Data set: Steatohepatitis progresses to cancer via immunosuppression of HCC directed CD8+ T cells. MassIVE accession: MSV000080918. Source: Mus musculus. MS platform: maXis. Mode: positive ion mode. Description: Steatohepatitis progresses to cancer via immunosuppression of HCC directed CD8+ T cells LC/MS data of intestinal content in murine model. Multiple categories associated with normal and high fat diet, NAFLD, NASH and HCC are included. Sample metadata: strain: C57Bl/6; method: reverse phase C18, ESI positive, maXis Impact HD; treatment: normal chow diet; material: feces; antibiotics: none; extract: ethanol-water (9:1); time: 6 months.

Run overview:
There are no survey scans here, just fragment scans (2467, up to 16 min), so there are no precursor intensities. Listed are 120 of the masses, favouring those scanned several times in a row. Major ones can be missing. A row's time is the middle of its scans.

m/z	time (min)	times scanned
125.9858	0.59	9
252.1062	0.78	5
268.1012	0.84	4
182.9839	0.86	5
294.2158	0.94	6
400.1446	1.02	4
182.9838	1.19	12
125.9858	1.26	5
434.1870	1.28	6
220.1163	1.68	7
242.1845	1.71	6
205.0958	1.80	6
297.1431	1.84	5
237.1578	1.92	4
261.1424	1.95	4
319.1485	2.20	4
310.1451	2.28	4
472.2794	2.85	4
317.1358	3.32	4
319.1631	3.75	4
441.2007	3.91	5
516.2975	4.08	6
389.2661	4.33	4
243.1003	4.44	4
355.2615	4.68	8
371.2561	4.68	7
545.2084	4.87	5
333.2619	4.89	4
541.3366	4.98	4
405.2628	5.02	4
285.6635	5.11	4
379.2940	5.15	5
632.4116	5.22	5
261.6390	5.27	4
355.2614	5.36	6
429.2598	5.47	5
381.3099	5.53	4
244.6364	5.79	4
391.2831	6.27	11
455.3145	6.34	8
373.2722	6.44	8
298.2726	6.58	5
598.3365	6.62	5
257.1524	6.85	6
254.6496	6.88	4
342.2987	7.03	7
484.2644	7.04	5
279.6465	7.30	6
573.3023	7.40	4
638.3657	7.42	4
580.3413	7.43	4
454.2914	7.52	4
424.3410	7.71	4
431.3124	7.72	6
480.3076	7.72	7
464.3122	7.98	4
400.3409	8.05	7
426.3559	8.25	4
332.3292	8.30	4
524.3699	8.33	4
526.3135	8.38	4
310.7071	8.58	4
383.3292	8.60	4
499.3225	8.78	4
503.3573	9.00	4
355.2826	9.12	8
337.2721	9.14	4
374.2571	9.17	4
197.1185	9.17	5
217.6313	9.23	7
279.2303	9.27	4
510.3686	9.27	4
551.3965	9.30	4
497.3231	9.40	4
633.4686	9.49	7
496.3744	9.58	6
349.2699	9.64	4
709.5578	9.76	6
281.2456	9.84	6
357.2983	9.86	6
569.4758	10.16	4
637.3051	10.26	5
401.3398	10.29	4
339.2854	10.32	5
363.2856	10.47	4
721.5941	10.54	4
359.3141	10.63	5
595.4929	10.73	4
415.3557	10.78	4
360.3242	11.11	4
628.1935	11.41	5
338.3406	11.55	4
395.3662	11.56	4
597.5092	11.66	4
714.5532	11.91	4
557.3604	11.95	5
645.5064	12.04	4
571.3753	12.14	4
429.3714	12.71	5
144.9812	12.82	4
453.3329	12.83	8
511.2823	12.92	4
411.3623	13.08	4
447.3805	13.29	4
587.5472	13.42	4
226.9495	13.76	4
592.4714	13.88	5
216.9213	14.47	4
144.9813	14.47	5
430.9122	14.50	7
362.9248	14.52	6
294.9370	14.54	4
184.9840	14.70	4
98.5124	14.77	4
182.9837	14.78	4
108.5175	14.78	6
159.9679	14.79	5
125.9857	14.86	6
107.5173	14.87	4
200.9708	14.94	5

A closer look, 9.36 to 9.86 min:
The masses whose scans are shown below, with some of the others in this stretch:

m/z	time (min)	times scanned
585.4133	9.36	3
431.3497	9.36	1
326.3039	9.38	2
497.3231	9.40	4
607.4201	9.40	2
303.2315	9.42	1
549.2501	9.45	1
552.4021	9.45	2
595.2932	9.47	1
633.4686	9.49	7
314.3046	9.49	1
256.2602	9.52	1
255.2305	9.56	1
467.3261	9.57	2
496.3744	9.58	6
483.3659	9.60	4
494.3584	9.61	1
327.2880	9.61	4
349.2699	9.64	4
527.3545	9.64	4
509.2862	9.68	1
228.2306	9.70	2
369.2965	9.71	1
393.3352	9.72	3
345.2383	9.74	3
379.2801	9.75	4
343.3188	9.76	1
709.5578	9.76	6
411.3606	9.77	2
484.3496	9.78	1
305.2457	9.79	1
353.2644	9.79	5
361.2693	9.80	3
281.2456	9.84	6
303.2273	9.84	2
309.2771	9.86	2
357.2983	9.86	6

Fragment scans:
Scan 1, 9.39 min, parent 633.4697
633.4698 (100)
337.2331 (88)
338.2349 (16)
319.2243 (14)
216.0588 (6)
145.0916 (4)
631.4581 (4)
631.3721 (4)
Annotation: Ion formula probably C36H66NaO7+.
Ranked candidates for C36H66O7 [M+Na]+:
CCCCCC=CCC(O)C(O)CCCCCCCC(=O)OC(CCCCCCCC(=O)O)C(O)CC=CCCCCC (in silico) (6%)
CCCCCC=CCC(O)C(O)CCCCCCCC(=O)OC(CC=CCCCCC)C(O)CCCCCCCC(=O)O (in silico) (3%)
CCCCCCC(O)CC=CCCCCCCC(O)C(=O)OC(CCCCCCC=CCC(O)CCCCCC)C(=O)O (in silico) (3%)
not listed (88%)

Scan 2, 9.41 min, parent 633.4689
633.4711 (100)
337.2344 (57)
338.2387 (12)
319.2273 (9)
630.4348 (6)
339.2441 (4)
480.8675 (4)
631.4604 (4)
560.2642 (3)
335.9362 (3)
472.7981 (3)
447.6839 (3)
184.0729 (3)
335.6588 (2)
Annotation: Ion formula probably C36H66NaO7+. A better scan would help confirm this.
Peaks:
633.4711: precursor
319.2273: C20H31O3+

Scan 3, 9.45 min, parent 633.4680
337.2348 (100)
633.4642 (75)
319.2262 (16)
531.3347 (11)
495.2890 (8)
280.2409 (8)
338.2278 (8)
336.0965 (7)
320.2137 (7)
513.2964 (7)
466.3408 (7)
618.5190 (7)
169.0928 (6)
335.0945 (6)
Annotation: Ion formula probably C36H66NaO7+. A better scan would help confirm this.

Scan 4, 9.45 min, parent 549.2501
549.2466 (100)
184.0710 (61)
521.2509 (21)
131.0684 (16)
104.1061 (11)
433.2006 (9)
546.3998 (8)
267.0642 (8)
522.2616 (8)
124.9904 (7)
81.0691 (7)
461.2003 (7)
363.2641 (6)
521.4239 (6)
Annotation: Neutral losses: CO to 521.2509. Low-mass fragments fit 104.1061 C5H14NO+. Commonly read as 104.1061 (choline), though other structures fit.

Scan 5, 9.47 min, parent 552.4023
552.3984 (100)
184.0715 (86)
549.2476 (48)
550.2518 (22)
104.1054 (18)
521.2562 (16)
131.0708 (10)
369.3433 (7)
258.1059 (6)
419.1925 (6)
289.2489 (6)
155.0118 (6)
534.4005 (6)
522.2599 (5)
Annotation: Level 3: LPC 20:0 | C28H58NO7P | [M+H]+. The spectrum gives chain length, not branching or attachment site.
Peaks:
552.3984: precursor
289.2489: C20H33O+
184.0715: C5H15NO4P+
131.0708: C6H11O3+
104.1054: C5H14NO+

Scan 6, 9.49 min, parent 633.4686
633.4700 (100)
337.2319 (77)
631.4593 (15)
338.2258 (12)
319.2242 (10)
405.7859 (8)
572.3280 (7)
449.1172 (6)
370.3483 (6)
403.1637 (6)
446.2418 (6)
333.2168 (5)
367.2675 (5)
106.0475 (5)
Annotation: Ion formula probably C36H66NaO7+. A better scan would help confirm this.
Peaks:
633.4700: precursor
367.2675: C18H39O7+

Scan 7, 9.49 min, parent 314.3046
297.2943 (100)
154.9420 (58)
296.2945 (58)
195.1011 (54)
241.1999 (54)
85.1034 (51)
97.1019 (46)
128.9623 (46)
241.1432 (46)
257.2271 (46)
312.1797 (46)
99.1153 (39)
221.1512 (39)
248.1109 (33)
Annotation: Ion formula probably C19H40NO2+.

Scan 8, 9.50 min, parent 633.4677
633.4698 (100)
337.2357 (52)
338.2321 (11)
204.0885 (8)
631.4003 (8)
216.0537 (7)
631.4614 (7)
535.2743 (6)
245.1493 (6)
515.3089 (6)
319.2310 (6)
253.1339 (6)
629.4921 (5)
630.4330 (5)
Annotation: Ion formula probably C36H66NaO7+. A better scan would help confirm this.
Peaks:
633.4698: precursor
245.1493: C14H22NaO2+

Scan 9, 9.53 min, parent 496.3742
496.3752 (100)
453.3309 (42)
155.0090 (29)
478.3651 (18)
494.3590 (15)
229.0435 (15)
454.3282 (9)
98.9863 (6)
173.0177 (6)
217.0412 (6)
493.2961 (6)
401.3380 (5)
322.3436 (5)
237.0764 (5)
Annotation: Ion formula probably C25H55NO6P+. A better scan would help confirm this.
Peaks:
496.3752: precursor
478.3651: C25H53NO5P+
454.3282: C22H49NO6P+
453.3309: C23H50O6P+
322.3436: C22H44N+
155.0090: C3H8O5P+

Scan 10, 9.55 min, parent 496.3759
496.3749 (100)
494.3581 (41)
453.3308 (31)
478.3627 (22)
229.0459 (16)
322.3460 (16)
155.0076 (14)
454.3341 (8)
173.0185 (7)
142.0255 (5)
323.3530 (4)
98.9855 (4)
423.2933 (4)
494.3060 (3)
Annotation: The ion is C25H55NO6P+. Class: Glycerophospholipids.
Peaks:
496.3749: precursor
478.3627: C25H53NO5P+
453.3308: C23H50O6P+
322.3460: C22H44N+
173.0185: C3H10O6P+
142.0255: C2H9NO4P+

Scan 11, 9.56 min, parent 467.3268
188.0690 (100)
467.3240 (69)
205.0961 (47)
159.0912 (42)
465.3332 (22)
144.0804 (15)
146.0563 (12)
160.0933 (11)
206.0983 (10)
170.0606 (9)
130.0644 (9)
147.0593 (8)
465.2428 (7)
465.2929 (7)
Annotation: A weak lead: FA 18:2 amide of tryptophan, C29H42N2O3, [M+H]+. A better scan would help confirm this.
Peaks:
467.3240: precursor
205.0961: C11H13N2O2+
188.0690: C11H10NO2+
170.0606: C11H8NO+
159.0912: C10H11N2+
144.0804: C10H10N+
130.0644: C9H8N+

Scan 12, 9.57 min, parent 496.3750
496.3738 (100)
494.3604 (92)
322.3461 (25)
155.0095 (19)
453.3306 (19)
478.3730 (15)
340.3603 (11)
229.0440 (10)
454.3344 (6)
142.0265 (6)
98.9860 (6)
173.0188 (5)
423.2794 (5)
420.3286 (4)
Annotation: The ion is C25H55NO6P+.

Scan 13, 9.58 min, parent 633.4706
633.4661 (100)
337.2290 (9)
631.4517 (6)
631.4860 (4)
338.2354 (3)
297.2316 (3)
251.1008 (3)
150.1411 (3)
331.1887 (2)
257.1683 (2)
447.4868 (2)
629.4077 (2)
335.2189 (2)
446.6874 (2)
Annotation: Ion formula probably C36H66NaO7+. A better scan would help confirm this.

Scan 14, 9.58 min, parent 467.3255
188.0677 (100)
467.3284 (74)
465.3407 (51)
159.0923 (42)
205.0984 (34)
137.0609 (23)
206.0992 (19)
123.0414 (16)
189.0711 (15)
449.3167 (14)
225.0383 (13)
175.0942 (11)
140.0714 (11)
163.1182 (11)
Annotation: Likely the lipid FA 18:2 amide of tryptophan (C29H42N2O3, [M+H]+).
Peaks:
467.3284: precursor
449.3167: C29H41N2O2+
188.0677: C11H10NO2+
159.0923: C10H11N2+
140.0714: C7H10NO2+
137.0609: C8H9O2+

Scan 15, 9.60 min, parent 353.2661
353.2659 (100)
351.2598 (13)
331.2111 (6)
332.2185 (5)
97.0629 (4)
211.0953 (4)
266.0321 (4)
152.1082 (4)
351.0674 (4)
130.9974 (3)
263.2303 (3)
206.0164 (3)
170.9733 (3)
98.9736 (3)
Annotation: The ion is C19H38NaO4+. Another ion of the same compound would help confirm this.

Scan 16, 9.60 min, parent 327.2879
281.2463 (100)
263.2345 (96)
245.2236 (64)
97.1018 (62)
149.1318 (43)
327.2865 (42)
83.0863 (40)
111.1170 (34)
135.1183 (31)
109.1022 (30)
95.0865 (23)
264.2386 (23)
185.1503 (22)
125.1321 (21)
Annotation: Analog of FA 18:2 ethyl ester; mass difference +18.0106, +H2O. (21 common, 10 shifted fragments) That gives C20H39O3+. The scaffold is a hypothesis.
Peaks:
327.2865: precursor
281.2463: C18H33O2+
263.2345: C18H31O+
245.2236: C18H29+
149.1318: C11H17+
125.1321: C9H17+
111.1170: C8H15+
109.1022: C8H13+
97.1018: C7H13+
95.0865: C7H11+
83.0863: C6H11+

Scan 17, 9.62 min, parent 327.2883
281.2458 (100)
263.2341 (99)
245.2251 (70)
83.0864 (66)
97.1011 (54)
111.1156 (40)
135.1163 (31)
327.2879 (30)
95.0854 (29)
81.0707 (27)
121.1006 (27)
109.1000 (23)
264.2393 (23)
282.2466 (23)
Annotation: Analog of FA 18:2 ethyl ester; mass difference +18.0106, +H2O. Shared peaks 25, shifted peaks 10. Ion formula C20H39O3+. Reads as water added: a hydrated form, or a less dehydrated ion of the same compound. The formula is firmer than the structure.
Peaks:
327.2879: precursor
281.2458: C18H33O2+
263.2341: C18H31O+
245.2251: C18H29+
135.1163: C10H15+
121.1006: C9H13+
111.1156: C8H15+
109.1000: C8H13+
97.1011: C7H13+
95.0854: C7H11+
83.0864: C6H11+
81.0707: C6H9+

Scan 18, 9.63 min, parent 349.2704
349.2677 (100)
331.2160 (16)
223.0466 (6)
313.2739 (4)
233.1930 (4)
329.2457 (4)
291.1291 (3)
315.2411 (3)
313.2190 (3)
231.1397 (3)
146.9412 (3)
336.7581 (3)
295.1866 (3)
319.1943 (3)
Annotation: Ion formula probably C20H38NaO3+. Another ion of the same compound would help confirm this.

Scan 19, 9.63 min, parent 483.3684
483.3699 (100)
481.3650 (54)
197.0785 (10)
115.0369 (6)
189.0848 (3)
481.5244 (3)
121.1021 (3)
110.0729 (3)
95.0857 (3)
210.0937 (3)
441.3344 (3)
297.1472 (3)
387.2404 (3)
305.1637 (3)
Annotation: Low-mass fragments fit 121.1021 C9H13+, 95.0857 C7H11+.

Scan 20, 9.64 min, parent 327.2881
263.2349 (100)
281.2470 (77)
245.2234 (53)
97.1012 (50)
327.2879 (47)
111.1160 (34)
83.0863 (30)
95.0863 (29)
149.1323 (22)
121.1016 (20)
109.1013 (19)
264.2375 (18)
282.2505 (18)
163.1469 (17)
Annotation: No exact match. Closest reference: FA 18:2 ethyl ester ([M+H]+ 309.2788), shifted by +18.0106 (+H2O). (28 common, 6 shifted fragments) That gives C20H39O3+. Likely change: water added: a hydrated form, or a less dehydrated ion of the same compound. The scaffold is a hypothesis.
Peaks:
327.2879: precursor
281.2470: C18H33O2+
263.2349: C18H31O+
245.2234: C18H29+
163.1469: C12H19+
149.1323: C11H17+
121.1016: C9H13+
111.1160: C8H15+
109.1013: C8H13+
97.1012: C7H13+
95.0863: C7H11+
83.0863: C6H11+

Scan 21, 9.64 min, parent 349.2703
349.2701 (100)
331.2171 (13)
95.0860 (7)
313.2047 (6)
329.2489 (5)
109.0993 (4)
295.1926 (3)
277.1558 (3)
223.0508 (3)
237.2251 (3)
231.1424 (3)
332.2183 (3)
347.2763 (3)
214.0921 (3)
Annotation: Ion formula probably C20H38NaO3+. Another ion of the same compound would help confirm this.

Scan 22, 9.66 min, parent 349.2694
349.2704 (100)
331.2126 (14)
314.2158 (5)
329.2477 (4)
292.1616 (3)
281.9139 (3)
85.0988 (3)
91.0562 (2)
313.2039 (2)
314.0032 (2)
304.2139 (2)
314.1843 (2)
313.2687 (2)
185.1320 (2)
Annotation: The ion is C20H38NaO3+. Another ion of the same compound would help confirm this.

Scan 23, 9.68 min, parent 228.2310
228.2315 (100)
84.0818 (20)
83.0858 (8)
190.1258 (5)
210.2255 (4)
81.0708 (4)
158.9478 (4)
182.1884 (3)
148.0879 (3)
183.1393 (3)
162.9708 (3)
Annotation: The ion is C14H30NO+.
Ranked candidates for C14H29NO [M+H]+:
2-ethyl-4,4,6-trimethyl-2-pentan-2-yl-1,3-oxazinane, CCCC(C)C1(CC)NC(C)(C)CC(C)O1 (15%)
not listed (85%)
Peaks:
228.2315: precursor
182.1884: C12H24N+
84.0818: C5H10N+
83.0858: C6H11+
81.0708: C6H9+

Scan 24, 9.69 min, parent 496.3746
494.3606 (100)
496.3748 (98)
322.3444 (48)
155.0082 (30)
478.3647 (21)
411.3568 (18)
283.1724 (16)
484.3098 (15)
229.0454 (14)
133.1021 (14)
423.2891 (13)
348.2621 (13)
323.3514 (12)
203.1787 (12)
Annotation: Ion formula probably C25H55NO6P+. A better scan would help confirm this.

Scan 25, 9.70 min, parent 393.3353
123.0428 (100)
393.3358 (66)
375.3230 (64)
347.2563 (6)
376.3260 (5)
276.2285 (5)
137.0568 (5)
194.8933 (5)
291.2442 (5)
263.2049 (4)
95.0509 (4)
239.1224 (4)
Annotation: Likely formula C25H44O3 ([M+H]+, ion C25H45O3+).
Peaks:
393.3358: precursor
375.3230: C25H43O2+
123.0428: C7H7O2+

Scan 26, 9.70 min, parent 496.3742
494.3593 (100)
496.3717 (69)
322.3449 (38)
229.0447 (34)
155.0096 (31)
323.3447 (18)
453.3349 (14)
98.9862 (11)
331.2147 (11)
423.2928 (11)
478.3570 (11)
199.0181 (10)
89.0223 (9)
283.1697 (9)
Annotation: Ion formula probably C25H55NO6P+. A better scan would help confirm this.

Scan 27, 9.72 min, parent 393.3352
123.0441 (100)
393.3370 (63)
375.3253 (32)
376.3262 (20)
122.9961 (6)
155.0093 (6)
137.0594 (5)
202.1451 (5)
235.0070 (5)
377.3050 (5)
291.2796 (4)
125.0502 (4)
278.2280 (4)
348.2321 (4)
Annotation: Ion formula probably C25H45O3+.
Ranked candidates for C25H44O3 [M+H]+:
CCCCCCCCC(O)C(CCC)CC(C)C(C)Cc1cc(O)ccc1O (10%)
3-(13-hexoxytridecyl)benzene-1,2-diol, CCCCCCOCCCCCCCCCCCCCc1cccc(O)c1O (7%)
3-(1-decoxynonyl)benzene-1,2-diol, CCCCCCCCCCOC(CCCCCCCC)c1cccc(O)c1O (4%)
not listed (79%)
Peaks:
393.3370: precursor
377.3050: C24H41O3+
375.3253: C25H43O2+
137.0594: C8H9O2+
123.0441: C7H7O2+

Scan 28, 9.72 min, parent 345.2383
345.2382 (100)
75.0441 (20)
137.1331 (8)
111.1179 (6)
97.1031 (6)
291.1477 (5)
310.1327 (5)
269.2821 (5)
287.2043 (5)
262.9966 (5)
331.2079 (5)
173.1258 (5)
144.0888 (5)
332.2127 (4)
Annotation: Ion formula probably C22H33O3+. A better scan would help confirm this.

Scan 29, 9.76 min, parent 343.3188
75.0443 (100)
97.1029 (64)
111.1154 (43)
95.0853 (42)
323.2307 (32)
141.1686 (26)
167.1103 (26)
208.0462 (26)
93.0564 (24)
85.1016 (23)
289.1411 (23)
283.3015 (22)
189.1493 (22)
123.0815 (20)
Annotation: Ion formula probably C21H43O3+.

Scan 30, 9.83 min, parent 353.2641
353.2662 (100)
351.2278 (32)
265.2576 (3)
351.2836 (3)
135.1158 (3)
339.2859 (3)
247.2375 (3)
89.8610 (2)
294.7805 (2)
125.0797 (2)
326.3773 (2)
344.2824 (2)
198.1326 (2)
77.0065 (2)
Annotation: Ion formula probably C19H38NaO4+. Another ion of the same compound would help confirm this.

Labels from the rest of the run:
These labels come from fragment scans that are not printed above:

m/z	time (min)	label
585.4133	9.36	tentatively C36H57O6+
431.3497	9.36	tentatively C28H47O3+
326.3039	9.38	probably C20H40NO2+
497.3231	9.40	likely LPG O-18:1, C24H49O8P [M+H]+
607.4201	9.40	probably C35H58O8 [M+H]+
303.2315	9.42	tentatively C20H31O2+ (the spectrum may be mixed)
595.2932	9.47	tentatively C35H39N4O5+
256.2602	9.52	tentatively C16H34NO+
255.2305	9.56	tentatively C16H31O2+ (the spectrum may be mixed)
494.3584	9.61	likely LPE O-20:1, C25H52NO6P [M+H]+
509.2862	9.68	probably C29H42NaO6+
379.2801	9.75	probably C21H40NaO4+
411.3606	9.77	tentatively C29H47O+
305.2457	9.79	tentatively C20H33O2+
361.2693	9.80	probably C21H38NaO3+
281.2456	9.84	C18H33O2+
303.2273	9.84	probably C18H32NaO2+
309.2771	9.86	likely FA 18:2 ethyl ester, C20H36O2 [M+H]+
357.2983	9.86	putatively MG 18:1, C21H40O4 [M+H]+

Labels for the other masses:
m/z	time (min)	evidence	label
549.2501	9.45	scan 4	unknown
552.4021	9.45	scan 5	LPC 20:0, C28H58NO7P [M+H]+
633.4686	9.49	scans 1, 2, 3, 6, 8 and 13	tentatively C36H66NaO7+
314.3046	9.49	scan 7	tentatively C19H40NO2+
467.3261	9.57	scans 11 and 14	likely FA 18:2 amide of tryptophan, C29H42N2O3 [M+H]+
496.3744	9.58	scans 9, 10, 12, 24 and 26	tentatively C25H55NO6P+
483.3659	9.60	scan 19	unknown
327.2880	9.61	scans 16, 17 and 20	C20H39O3+
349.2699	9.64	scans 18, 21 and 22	tentatively C20H38NaO3+
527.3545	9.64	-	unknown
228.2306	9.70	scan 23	C14H30NO+
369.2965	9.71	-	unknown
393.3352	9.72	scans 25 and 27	probably C25H44O3 [M+H]+
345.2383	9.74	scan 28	tentatively C22H33O3+
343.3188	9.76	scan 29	tentatively C21H43O3+
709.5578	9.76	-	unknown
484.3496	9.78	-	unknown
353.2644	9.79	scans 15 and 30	probably C19H38NaO4+